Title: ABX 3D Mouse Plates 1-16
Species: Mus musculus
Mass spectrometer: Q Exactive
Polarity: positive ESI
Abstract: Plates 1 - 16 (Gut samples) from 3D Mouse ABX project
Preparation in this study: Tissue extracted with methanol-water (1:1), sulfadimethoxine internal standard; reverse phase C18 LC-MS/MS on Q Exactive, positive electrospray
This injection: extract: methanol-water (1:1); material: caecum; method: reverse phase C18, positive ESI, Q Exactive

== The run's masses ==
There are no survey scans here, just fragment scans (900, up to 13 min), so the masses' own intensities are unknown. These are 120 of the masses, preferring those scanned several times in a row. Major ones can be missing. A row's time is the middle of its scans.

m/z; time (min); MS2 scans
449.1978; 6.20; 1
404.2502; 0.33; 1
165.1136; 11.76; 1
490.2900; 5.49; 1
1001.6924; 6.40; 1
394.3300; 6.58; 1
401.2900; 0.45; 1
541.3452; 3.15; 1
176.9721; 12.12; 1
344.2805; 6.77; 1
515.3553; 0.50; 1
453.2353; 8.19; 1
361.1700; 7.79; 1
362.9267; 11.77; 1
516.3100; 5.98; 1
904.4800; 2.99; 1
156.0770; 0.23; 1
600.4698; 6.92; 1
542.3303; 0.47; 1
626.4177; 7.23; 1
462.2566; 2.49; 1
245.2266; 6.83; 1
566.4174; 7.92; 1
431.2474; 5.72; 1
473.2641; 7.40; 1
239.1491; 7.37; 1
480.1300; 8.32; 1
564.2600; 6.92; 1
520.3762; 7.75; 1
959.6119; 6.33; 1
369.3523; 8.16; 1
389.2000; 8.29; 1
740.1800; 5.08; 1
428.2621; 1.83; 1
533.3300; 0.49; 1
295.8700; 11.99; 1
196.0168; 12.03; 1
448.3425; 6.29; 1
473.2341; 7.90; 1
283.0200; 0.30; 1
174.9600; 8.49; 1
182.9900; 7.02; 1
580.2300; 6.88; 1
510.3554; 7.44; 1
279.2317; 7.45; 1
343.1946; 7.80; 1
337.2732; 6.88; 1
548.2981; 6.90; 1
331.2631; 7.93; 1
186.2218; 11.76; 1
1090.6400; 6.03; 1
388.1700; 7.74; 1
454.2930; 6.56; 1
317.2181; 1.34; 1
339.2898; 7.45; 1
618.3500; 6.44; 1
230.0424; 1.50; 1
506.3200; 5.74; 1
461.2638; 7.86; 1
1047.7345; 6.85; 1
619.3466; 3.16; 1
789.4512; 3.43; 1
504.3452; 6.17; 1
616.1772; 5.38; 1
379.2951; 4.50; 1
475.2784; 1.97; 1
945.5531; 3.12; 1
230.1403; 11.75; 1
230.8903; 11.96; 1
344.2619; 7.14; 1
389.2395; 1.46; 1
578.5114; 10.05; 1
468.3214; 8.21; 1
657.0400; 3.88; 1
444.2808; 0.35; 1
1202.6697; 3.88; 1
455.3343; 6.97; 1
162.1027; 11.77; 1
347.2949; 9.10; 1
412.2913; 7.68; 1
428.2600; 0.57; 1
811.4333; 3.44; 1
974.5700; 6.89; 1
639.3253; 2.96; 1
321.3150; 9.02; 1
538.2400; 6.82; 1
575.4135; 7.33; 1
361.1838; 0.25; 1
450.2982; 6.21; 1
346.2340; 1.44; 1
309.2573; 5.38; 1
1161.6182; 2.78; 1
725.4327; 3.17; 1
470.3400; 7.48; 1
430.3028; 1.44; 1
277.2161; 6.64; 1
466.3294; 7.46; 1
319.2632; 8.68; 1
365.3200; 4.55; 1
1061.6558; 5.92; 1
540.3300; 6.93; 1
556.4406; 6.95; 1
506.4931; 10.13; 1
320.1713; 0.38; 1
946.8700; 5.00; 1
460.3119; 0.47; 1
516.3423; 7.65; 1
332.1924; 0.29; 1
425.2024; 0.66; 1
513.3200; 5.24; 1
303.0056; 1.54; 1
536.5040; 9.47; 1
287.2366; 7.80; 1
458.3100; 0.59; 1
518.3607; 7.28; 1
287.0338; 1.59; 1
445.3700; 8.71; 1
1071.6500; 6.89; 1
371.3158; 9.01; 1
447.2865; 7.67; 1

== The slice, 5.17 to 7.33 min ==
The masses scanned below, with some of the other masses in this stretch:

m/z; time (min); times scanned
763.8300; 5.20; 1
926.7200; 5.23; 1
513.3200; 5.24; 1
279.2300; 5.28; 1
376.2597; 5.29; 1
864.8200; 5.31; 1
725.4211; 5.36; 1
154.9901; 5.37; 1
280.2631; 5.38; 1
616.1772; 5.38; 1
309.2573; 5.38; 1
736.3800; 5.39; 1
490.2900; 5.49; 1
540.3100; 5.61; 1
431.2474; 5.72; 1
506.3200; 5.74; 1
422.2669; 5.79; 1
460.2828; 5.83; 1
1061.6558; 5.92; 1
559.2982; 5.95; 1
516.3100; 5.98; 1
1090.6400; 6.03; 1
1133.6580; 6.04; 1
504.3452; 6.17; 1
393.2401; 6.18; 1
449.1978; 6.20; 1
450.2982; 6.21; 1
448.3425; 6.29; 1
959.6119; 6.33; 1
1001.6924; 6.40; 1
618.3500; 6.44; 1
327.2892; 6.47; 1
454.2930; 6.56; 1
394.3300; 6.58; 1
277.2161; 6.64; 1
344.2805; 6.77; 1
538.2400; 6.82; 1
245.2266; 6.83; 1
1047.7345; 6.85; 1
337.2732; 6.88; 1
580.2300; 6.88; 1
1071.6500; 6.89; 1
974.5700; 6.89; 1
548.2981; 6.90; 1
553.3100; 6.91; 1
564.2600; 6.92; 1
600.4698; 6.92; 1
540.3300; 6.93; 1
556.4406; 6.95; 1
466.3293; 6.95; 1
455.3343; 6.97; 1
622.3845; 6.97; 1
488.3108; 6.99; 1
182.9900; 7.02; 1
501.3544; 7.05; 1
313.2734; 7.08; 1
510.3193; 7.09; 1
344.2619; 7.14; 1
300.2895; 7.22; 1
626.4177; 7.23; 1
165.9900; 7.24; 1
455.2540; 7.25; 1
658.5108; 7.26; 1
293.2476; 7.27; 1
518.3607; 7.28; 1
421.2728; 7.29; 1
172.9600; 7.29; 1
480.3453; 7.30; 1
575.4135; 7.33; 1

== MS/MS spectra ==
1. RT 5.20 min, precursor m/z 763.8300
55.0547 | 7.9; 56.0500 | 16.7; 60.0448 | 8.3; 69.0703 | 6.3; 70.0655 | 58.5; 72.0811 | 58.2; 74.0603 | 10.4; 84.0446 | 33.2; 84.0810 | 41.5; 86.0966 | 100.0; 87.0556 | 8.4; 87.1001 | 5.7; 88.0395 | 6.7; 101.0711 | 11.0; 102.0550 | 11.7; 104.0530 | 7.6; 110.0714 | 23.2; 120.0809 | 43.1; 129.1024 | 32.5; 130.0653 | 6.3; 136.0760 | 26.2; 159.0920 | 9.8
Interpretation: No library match. Formula: undetermined. Low-mass fragments fit 159.0920 C10H11N2+, 136.0760 C8H10NO+, 130.0653 C9H8N+, 129.1024 C6H13N2O+, 120.0809 C8H10N+, 110.0714 C5H8N3+, 102.0550 C4H8NO2+, 101.0711 C4H9N2O+, 88.0395 C3H6NO2+, 87.0556 C3H7N2O+, 86.0966 C5H12N+, 84.0810 C5H10N+, 84.0446 C4H6NO+, 74.0603 C3H8NO+, 72.0811 C4H10N+, 70.0655 C4H8N+, 69.0703 C5H9+, 60.0448 C2H6NO+, 56.0500 C3H6N+, 55.0547 C4H7+.

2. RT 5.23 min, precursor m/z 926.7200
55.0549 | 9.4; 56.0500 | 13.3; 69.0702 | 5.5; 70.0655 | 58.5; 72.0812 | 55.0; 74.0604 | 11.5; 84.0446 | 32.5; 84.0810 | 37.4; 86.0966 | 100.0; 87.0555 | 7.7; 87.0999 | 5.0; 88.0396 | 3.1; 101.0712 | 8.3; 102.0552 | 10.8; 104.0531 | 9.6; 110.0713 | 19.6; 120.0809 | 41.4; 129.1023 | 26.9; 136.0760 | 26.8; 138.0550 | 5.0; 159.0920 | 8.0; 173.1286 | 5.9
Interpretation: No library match. Formula: undetermined. Low-mass fragments fit 173.1286 C8H17N2O2+, 159.0920 C10H11N2+, 136.0760 C8H10NO+, 129.1023 C6H13N2O+, 120.0809 C8H10N+, 110.0713 C5H8N3+, 102.0552 C4H8NO2+, 101.0712 C4H9N2O+, 87.0555 C3H7N2O+, 86.0966 C5H12N+, 84.0810 C5H10N+, 84.0446 C4H6NO+, 74.0604 C3H8NO+, 72.0812 C4H10N+, 70.0655 C4H8N+, 69.0702 C5H9+, 56.0500 C3H6N+, 55.0549 C4H7+.

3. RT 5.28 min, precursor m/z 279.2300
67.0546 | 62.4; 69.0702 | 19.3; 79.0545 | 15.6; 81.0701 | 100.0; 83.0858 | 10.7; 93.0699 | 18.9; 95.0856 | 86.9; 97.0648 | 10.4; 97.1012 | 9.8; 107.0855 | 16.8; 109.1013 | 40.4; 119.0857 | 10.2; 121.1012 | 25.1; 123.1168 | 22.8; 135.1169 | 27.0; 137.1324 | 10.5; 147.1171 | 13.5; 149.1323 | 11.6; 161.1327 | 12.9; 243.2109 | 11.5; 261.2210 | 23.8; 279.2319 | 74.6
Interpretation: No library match. Formula: undetermined. Low-mass fragments fit 149.1323 C11H17+, 137.1324 C10H17+, 135.1169 C10H15+, 123.1168 C9H15+, 121.1012 C9H13+, 109.1013 C8H13+, 107.0855 C8H11+, 97.1012 C7H13+, 97.0648 C6H9O+, 95.0856 C7H11+, 93.0699 C7H9+, 83.0858 C6H11+, 79.0545 C6H7+, 69.0702 C5H9+, 67.0546 C5H7+.

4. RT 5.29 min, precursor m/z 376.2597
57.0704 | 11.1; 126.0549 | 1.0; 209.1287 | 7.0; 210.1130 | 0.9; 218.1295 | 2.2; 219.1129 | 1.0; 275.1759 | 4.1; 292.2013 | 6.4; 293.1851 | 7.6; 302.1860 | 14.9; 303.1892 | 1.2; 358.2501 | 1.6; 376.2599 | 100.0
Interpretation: [M+H]+ of C21H33N3O3, probably CC(C)(C)C(=O)Nc1cc(NC(=O)C(C)(C)C)cc(NC(=O)C(C)(C)C)c1. (p = 0.76). Class: Benzene and substituted derivatives.
Fragment ions: m/z 57.0704 C4H9+ from *C(C)(C)C; m/z 126.0549 C6H8NO2+; m/z 209.1287 C11H17N2O2+; m/z 210.1130 C11H16NO3+; m/z 218.1295 C12H16N3O+; m/z 219.1129 C12H15N2O2+; m/z 275.1759 C16H23N2O2+ from *c1cc(NC(=O)C(C)(C)C)cc(NC(=O)C(C)(C)C)c1; m/z 292.2013 C16H26N3O2+ from *Nc1cc(NC(=O)C(C)(C)C)cc(NC(=O)C(C)(C)C)c1; m/z 293.1851 C16H25N2O3+ (C5H9N lost); m/z 302.1860 C17H24N3O2+ (C4H10O lost); m/z 358.2501 C21H32N3O2+ (H2O lost); m/z 376.2599 C21H34N3O3+ (precursor)
Structure candidates for C21H33N3O3 [M+H]+, most likely first: CC(C)(C)C(=O)Nc1cc(NC(=O)C(C)(C)C)cc(NC(=O)C(C)(C)C)c1: 0.76; none of these: 0.24

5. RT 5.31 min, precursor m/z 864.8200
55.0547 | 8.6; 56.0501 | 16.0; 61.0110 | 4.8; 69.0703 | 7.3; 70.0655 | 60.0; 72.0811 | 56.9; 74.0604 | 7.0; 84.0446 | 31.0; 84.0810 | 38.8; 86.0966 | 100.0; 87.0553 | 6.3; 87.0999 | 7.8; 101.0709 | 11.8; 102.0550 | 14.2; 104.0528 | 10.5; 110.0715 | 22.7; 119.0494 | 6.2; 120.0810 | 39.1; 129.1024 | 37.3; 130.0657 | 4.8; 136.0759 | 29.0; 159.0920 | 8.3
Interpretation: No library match. Formula: undetermined. Low-mass fragments fit 159.0920 C10H11N2+, 136.0759 C8H10NO+, 129.1024 C6H13N2O+, 120.0810 C8H10N+, 110.0715 C5H8N3+, 102.0550 C4H8NO2+, 101.0709 C4H9N2O+, 87.0553 C3H7N2O+, 86.0966 C5H12N+, 84.0810 C5H10N+, 84.0446 C4H6NO+, 74.0604 C3H8NO+, 72.0811 C4H10N+, 70.0655 C4H8N+, 69.0703 C5H9+, 56.0501 C3H6N+, 55.0547 C4H7+.

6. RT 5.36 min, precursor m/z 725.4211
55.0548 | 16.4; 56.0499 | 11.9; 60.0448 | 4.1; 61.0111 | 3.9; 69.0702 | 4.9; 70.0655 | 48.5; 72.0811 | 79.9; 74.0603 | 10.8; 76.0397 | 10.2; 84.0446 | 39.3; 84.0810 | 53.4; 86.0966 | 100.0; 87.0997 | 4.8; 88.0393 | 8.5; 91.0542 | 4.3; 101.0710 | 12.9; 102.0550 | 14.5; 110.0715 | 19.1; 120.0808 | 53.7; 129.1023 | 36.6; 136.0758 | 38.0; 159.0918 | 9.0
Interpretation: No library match. Ranked ion formulas (unconfirmed): C37H61N2O12+, score 0.09. Low-mass fragments fit 159.0918 C10H11N2+, 136.0758 C8H10NO+, 129.1023 C6H13N2O+, 120.0808 C8H10N+, 110.0715 C5H8N3+, 102.0550 C4H8NO2+, 101.0710 C4H9N2O+, 88.0393 C3H6NO2+, 86.0966 C5H12N+, 84.0810 C5H10N+, 84.0446 C4H6NO+, 76.0397 C2H6NO2+, 74.0603 C3H8NO+, 72.0811 C4H10N+, 70.0655 C4H8N+, 56.0499 C3H6N+, 55.0548 C4H7+.

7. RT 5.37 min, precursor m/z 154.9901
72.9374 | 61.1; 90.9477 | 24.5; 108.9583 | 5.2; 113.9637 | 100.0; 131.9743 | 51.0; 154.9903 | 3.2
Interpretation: Reads as inorganic or metal-containing ion. (p = 0.80)

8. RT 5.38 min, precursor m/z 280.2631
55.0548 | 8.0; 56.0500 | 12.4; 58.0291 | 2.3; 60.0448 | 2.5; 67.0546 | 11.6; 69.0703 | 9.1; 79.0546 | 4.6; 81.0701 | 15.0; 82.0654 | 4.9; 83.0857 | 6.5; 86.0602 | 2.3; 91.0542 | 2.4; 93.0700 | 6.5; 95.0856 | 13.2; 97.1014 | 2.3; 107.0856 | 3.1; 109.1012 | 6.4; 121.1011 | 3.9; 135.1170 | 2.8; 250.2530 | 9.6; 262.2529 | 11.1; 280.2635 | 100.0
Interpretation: Tentatively the lipid SPB 18:2;O2 (C18H35NO2, [M+H-H2O]+). (p = 0.67).
Fragment ions: m/z 55.0548 C4H7+; m/z 56.0500 C3H6N+; m/z 58.0291 C2H4NO+; m/z 60.0448 C2H6NO+; m/z 67.0546 C5H7+; m/z 69.0703 C5H9+; m/z 79.0546 C6H7+; m/z 81.0701 C6H9+; m/z 82.0654 C5H8N+; m/z 83.0857 C6H11+; m/z 86.0602 C4H8NO+; m/z 91.0542 C7H7+; m/z 93.0700 C7H9+; m/z 95.0856 C7H11+; m/z 97.1014 C7H13+; m/z 107.0856 C8H11+; m/z 109.1012 C8H13+; m/z 121.1011 C9H13+; m/z 135.1170 C10H15+; m/z 250.2530 C17H32N+ (CH2O lost); m/z 262.2529 C18H32N+ (H2O lost); m/z 280.2635 C18H34NO+ (precursor)

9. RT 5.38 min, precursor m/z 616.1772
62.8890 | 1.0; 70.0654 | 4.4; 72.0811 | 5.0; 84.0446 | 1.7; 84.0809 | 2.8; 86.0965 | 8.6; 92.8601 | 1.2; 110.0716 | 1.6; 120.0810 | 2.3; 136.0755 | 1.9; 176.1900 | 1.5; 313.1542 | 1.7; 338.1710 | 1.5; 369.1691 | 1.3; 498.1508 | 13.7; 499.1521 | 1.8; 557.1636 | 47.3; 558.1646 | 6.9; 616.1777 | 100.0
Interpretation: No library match. Formula: undetermined. Low-mass fragments fit 86.0965 C5H12N+, 84.0809 C5H10N+, 72.0811 C4H10N+, 70.0654 C4H8N+.

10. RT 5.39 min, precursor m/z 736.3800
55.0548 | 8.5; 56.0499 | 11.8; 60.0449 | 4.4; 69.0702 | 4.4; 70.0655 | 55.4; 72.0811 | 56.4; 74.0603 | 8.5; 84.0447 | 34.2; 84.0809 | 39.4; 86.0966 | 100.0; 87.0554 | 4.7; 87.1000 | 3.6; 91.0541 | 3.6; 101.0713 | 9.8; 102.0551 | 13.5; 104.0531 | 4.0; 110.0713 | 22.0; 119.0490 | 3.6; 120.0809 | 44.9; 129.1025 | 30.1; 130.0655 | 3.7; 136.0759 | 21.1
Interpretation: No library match. Ranked ion formulas (unconfirmed): C40H54N3O10+, score 0.13. Low-mass fragments fit 136.0759 C8H10NO+, 129.1025 C6H13N2O+, 120.0809 C8H10N+, 110.0713 C5H8N3+, 102.0551 C4H8NO2+, 101.0713 C4H9N2O+, 86.0966 C5H12N+, 84.0809 C5H10N+, 84.0447 C4H6NO+, 74.0603 C3H8NO+, 72.0811 C4H10N+, 70.0655 C4H8N+, 56.0499 C3H6N+, 55.0548 C4H7+.

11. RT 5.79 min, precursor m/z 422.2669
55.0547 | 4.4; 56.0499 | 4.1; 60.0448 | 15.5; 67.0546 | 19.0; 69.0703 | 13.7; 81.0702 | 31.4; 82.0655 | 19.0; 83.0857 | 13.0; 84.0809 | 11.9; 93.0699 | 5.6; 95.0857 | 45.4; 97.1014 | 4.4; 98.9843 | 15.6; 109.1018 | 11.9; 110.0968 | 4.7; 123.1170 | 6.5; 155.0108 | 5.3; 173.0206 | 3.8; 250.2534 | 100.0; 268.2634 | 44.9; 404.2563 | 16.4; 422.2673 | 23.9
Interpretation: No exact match. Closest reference: LPE O-18:2 ([M+H]+ 464.3136), shifted by -42.0470 (-C3H6). (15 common, 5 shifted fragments) That gives C20H40NO6P ([M+H]+). Suggests C3H6 fewer (shorter chain). The scaffold is a hypothesis.
Fragment ions: m/z 55.0547 C4H7+; m/z 67.0546 C5H7+; m/z 69.0703 C5H9+; m/z 81.0702 C6H9+; m/z 82.0655 C5H8N+; m/z 83.0857 C6H11+; m/z 84.0809 C5H10N+; m/z 93.0699 C7H9+; m/z 95.0857 C7H11+; m/z 97.1014 C7H13+; m/z 98.9843 H4O4P+; m/z 109.1018 C8H13+; m/z 110.0968 C7H12N+; m/z 123.1170 C9H15+; m/z 155.0108 C3H8O5P+; m/z 173.0206 C3H10O6P+; m/z 250.2534 C17H32N+; m/z 268.2634 C17H34NO+; m/z 404.2563 C20H39NO5P+ (H2O lost); m/z 422.2673 C20H41NO6P+ (precursor)

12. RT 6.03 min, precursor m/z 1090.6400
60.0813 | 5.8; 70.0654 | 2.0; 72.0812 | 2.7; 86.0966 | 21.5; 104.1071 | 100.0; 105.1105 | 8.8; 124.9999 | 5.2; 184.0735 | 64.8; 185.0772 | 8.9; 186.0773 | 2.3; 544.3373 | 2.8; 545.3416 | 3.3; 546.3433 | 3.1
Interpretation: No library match. Formula: undetermined. Low-mass fragments fit 104.1071 C5H14NO+, 86.0966 C5H12N+, 60.0813 C3H10N+.

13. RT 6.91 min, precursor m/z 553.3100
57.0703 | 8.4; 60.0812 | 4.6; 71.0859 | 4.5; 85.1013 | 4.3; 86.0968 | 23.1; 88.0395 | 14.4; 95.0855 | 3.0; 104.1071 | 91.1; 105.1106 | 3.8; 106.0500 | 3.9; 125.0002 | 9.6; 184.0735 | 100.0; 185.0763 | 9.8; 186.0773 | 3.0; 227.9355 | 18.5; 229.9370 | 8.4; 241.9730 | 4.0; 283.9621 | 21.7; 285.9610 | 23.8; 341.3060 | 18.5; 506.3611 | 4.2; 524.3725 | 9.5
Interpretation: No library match. Formula: undetermined. Low-mass fragments fit 104.1071 C5H14NO+, 88.0395 C3H6NO2+, 86.0968 C5H12N+, 57.0703 C4H9+.

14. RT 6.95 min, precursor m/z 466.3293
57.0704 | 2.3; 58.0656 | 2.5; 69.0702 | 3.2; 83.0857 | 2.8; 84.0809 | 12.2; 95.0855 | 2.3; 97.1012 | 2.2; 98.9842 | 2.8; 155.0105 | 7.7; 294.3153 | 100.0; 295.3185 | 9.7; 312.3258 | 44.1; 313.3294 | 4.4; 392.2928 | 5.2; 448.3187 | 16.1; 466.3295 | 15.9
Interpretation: Composition C23H49NO6P+; not identified further. (p = 1.00). Class: Glycerophospholipids.
Fragment ions: m/z 84.0809 C5H10N+; m/z 155.0105 C3H8O5P+; m/z 294.3153 C20H40N+; m/z 312.3258 C20H42NO+; m/z 392.2928 C20H43NO4P+ (C3H6O2 lost); m/z 448.3187 C23H47NO5P+ (H2O lost); m/z 466.3295 C23H49NO6P+ (precursor)

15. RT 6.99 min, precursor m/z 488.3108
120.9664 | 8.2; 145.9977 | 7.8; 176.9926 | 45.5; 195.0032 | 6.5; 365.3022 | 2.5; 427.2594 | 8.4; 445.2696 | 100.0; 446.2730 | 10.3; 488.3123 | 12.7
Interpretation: Probably LPE O-18:1, C23H48NO6P, as [M+Na]+. (p = 0.72).
Fragment ions: m/z 145.9977 C2H6NNaO3P+; m/z 176.9926 C3H7NaO5P+; m/z 195.0032 C3H9NaO6P+; m/z 427.2594 C21H41NaO5P+ (C2H7NO lost); m/z 445.2696 C21H43NaO6P+ (C2H5N lost); m/z 488.3123 C23H48NNaO6P+ (precursor)

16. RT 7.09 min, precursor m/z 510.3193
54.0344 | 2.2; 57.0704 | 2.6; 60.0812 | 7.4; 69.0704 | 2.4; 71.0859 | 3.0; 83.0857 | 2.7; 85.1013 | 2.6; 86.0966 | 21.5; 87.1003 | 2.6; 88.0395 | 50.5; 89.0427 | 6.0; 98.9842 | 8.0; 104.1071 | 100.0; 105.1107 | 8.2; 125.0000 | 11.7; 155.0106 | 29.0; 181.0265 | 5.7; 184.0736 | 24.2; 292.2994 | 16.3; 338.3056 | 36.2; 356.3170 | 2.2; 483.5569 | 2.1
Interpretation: Composition C24H49NO8P+; not identified further. (p = 1.00). Class: Glycerophospholipids.
Fragment ions: m/z 60.0812 C3H10N+; m/z 86.0966 C5H12N+; m/z 88.0395 C3H6NO2+; m/z 98.9842 H4O4P+; m/z 104.1071 C5H14NO+; m/z 125.0000 C2H6O4P+; m/z 155.0106 C3H8O5P+; m/z 181.0265 C5H10O5P+; m/z 184.0736 C5H15NO4P+; m/z 292.2994 C20H38N+; m/z 338.3056 C21H40NO2+

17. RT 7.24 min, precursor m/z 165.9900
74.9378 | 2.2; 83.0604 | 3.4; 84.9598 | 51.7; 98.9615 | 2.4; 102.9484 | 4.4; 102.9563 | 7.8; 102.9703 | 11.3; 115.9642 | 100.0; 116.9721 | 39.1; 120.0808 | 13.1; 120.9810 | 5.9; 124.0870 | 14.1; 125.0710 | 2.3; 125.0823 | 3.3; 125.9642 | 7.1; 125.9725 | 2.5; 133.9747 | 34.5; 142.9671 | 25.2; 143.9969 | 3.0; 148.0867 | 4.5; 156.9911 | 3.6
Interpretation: Reads as inorganic or metal-containing ion. This scan alone may not settle the call. (p = 0.78)

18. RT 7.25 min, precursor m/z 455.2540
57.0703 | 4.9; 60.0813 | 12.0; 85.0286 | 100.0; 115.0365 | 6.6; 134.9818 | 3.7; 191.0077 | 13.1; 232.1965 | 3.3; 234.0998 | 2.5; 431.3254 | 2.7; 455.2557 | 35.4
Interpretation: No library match. Formula: undetermined. Low-mass fragments fit 85.0286 C4H5O2+, 60.0813 C3H10N+.

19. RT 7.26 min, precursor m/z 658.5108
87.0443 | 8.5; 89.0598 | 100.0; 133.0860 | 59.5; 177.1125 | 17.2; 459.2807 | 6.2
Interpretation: Ion C33H72NO11+, likely [M+NH4]+ of C33H68O11; structure open. (p = 0.78). Class: Organooxygen compounds.
Fragment ions: m/z 87.0443 C4H7O2+; m/z 89.0598 C4H9O2+; m/z 133.0860 C6H13O3+; m/z 177.1125 C8H17O4+; m/z 459.2807 C20H43O11+
Structure candidates for C33H68O11 [M+NH4]+, most likely first: C13-Alcohol-10-ethoxylate, CCCCCCCCCCCCCOCCOCCOCCOCCOCCOCCOCCOCCOCCOCCO: 0.23; CCCCCCCCCCCC(C)OCCOCCOCCOCCOCCOCCOCCOCCOCCOCCO: 0.20; CC(C)CCCCCCCCCCOCCOCCOCCOCCOCCOCCOCCOCCOCCOCCO: 0.05; none of these: 0.52

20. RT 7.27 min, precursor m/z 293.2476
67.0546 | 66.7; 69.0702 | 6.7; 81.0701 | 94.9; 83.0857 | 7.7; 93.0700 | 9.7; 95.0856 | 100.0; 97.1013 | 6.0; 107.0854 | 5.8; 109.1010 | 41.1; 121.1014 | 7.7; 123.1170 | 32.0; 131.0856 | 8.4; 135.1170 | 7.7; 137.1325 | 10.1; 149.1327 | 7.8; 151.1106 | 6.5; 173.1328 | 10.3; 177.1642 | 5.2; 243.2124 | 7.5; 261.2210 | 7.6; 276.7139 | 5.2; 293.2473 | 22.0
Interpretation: Tentatively the lipid FA 18:3 methyl ester (C19H32O2, [M+H]+). (p = 0.54).
Fragment ions: m/z 67.0546 C5H7+; m/z 69.0702 C5H9+; m/z 81.0701 C6H9+; m/z 83.0857 C6H11+; m/z 93.0700 C7H9+; m/z 95.0856 C7H11+; m/z 97.1013 C7H13+; m/z 107.0854 C8H11+; m/z 109.1010 C8H13+; m/z 121.1014 C9H13+; m/z 123.1170 C9H15+; m/z 131.0856 C10H11+; m/z 135.1170 C10H15+; m/z 137.1325 C10H17+; m/z 149.1327 C11H17+; m/z 177.1642 C13H21+; m/z 261.2210 C18H29O+ (CH4O lost); m/z 293.2473 C19H33O2+ (precursor)

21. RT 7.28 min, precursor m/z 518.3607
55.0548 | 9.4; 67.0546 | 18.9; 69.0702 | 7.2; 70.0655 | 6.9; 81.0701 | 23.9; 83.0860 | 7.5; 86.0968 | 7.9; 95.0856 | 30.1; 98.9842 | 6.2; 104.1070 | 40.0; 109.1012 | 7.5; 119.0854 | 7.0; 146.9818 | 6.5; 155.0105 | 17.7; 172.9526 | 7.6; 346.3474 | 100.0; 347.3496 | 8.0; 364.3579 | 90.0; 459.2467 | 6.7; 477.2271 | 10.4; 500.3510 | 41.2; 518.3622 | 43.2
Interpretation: Tentatively the lipid LPE O-22:3 (C27H52NO6P, [M+H]+). (p = 0.82).
Fragment ions: m/z 55.0548 C4H7+; m/z 67.0546 C5H7+; m/z 69.0702 C5H9+; m/z 70.0655 C4H8N+; m/z 81.0701 C6H9+; m/z 83.0860 C6H11+; m/z 86.0968 C5H12N+; m/z 95.0856 C7H11+; m/z 98.9842 H4O4P+; m/z 104.1070 C5H14NO+; m/z 109.1012 C8H13+; m/z 119.0854 C9H11+; m/z 155.0105 C3H8O5P+; m/z 346.3474 C24H44N+; m/z 364.3579 C24H46NO+; m/z 500.3510 C27H51NO5P+ (H2O lost); m/z 518.3622 C27H53NO6P+ (precursor)

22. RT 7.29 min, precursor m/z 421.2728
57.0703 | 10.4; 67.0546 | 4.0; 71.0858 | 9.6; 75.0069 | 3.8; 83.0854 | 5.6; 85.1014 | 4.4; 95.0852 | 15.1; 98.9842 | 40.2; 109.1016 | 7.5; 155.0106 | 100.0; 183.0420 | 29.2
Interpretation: Ion formula probably C21H42O6P+. (p = 0.58).
Fragment ions: m/z 57.0703 C4H9+; m/z 71.0858 C5H11+; m/z 83.0854 C6H11+; m/z 85.1014 C6H13+; m/z 95.0852 C7H11+; m/z 98.9842 H4O4P+; m/z 109.1016 C8H13+; m/z 155.0106 C3H8O5P+; m/z 183.0420 C5H12O5P+

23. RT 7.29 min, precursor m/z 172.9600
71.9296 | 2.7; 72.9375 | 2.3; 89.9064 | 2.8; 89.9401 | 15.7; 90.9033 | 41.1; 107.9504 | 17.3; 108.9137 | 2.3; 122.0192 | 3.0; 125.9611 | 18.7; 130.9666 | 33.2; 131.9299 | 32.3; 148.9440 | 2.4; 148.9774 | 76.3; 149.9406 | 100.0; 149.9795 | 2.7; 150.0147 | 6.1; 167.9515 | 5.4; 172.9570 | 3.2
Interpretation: Reads as inorganic or metal-containing ion. (p = 0.80)

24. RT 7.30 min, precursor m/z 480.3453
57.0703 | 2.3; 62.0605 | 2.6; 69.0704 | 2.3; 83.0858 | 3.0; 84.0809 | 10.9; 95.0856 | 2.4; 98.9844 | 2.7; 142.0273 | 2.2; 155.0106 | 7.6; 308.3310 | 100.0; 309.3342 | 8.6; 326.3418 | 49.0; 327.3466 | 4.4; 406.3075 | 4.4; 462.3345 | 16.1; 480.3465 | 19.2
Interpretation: Probably LPE O-19:1, C24H50NO6P, as [M+H]+. (p = 0.86).
Fragment ions: m/z 84.0809 C5H10N+; m/z 155.0106 C3H8O5P+; m/z 308.3310 C21H42N+; m/z 326.3418 C21H44NO+; m/z 406.3075 C21H45NO4P+ (C3H6O2 lost); m/z 462.3345 C24H49NO5P+ (H2O lost); m/z 480.3465 C24H51NO6P+ (precursor)

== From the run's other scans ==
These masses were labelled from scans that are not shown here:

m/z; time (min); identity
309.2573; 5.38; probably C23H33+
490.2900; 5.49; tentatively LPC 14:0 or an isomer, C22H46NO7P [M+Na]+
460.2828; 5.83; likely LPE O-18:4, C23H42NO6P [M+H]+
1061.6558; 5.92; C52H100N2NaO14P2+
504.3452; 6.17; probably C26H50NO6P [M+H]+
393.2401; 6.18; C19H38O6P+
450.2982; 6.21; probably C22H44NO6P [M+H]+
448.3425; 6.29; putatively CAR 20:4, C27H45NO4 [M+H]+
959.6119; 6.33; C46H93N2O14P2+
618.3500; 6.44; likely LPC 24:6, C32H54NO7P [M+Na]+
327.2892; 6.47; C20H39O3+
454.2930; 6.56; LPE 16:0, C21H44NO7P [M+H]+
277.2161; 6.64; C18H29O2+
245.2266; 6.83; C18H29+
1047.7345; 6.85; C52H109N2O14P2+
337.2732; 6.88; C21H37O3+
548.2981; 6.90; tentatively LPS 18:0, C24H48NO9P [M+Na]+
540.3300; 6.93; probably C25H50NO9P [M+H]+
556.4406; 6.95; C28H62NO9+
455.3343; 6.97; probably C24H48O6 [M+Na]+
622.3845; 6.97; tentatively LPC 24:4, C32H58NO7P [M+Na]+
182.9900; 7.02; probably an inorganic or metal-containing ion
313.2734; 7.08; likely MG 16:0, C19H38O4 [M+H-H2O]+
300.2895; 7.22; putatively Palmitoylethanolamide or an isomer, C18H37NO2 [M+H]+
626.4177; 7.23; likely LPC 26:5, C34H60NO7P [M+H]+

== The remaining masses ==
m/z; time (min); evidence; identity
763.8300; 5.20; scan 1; no label
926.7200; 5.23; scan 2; no label
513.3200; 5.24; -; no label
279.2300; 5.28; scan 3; no label
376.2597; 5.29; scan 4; likely CC(C)(C)C(=O)Nc1cc(NC(=O)C(C)(C)C)cc(NC(=O)C(C)(C)C)c1, C21H33N3O3 [M+H]+, usually a lab contaminant
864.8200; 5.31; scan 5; no label
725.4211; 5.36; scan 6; no label
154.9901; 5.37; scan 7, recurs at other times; probably an inorganic or metal-containing ion (perhaps background, or a peak's tail)
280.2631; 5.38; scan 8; tentatively SPB 18:2;O2, C18H35NO2 [M+H-H2O]+
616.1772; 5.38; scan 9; no label
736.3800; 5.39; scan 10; no label
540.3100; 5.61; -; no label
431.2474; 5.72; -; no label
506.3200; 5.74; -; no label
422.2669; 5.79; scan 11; probably C20H40NO6P [M+H]+
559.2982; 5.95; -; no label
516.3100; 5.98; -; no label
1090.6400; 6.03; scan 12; no label
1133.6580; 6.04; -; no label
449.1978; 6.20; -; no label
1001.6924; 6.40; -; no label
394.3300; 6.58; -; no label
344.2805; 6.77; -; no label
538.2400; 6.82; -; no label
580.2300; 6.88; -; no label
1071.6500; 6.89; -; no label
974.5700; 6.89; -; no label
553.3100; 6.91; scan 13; no label
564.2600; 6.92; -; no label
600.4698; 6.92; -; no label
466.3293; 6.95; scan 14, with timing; probably [M+H]+ of the molecule that gives 488.3108 (likely LPE O-18:1)
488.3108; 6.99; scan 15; likely LPE O-18:1, C23H48NO6P [M+Na]+
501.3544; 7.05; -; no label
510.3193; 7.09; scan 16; C24H49NO8P+
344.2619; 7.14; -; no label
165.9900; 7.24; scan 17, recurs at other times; probably an inorganic or metal-containing ion (perhaps background, or a peak's tail)
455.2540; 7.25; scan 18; no label
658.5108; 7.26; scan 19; probably C33H68O11 [M+NH4]+
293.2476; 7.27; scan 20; tentatively FA 18:3 methyl ester, C19H32O2 [M+H]+
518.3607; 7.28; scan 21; tentatively LPE O-22:3, C27H52NO6P [M+H]+
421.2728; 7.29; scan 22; tentatively C21H42O6P+
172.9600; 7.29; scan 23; probably an inorganic or metal-containing ion
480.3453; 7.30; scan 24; likely LPE O-19:1, C24H50NO6P [M+H]+
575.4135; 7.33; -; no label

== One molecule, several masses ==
- At 6.99 min, 2 masses probably come from one molecule, likely LPE O-18:1 (C23H48NO6P): 488.3108 [M+Na]+ and 466.3293 [M+H]+.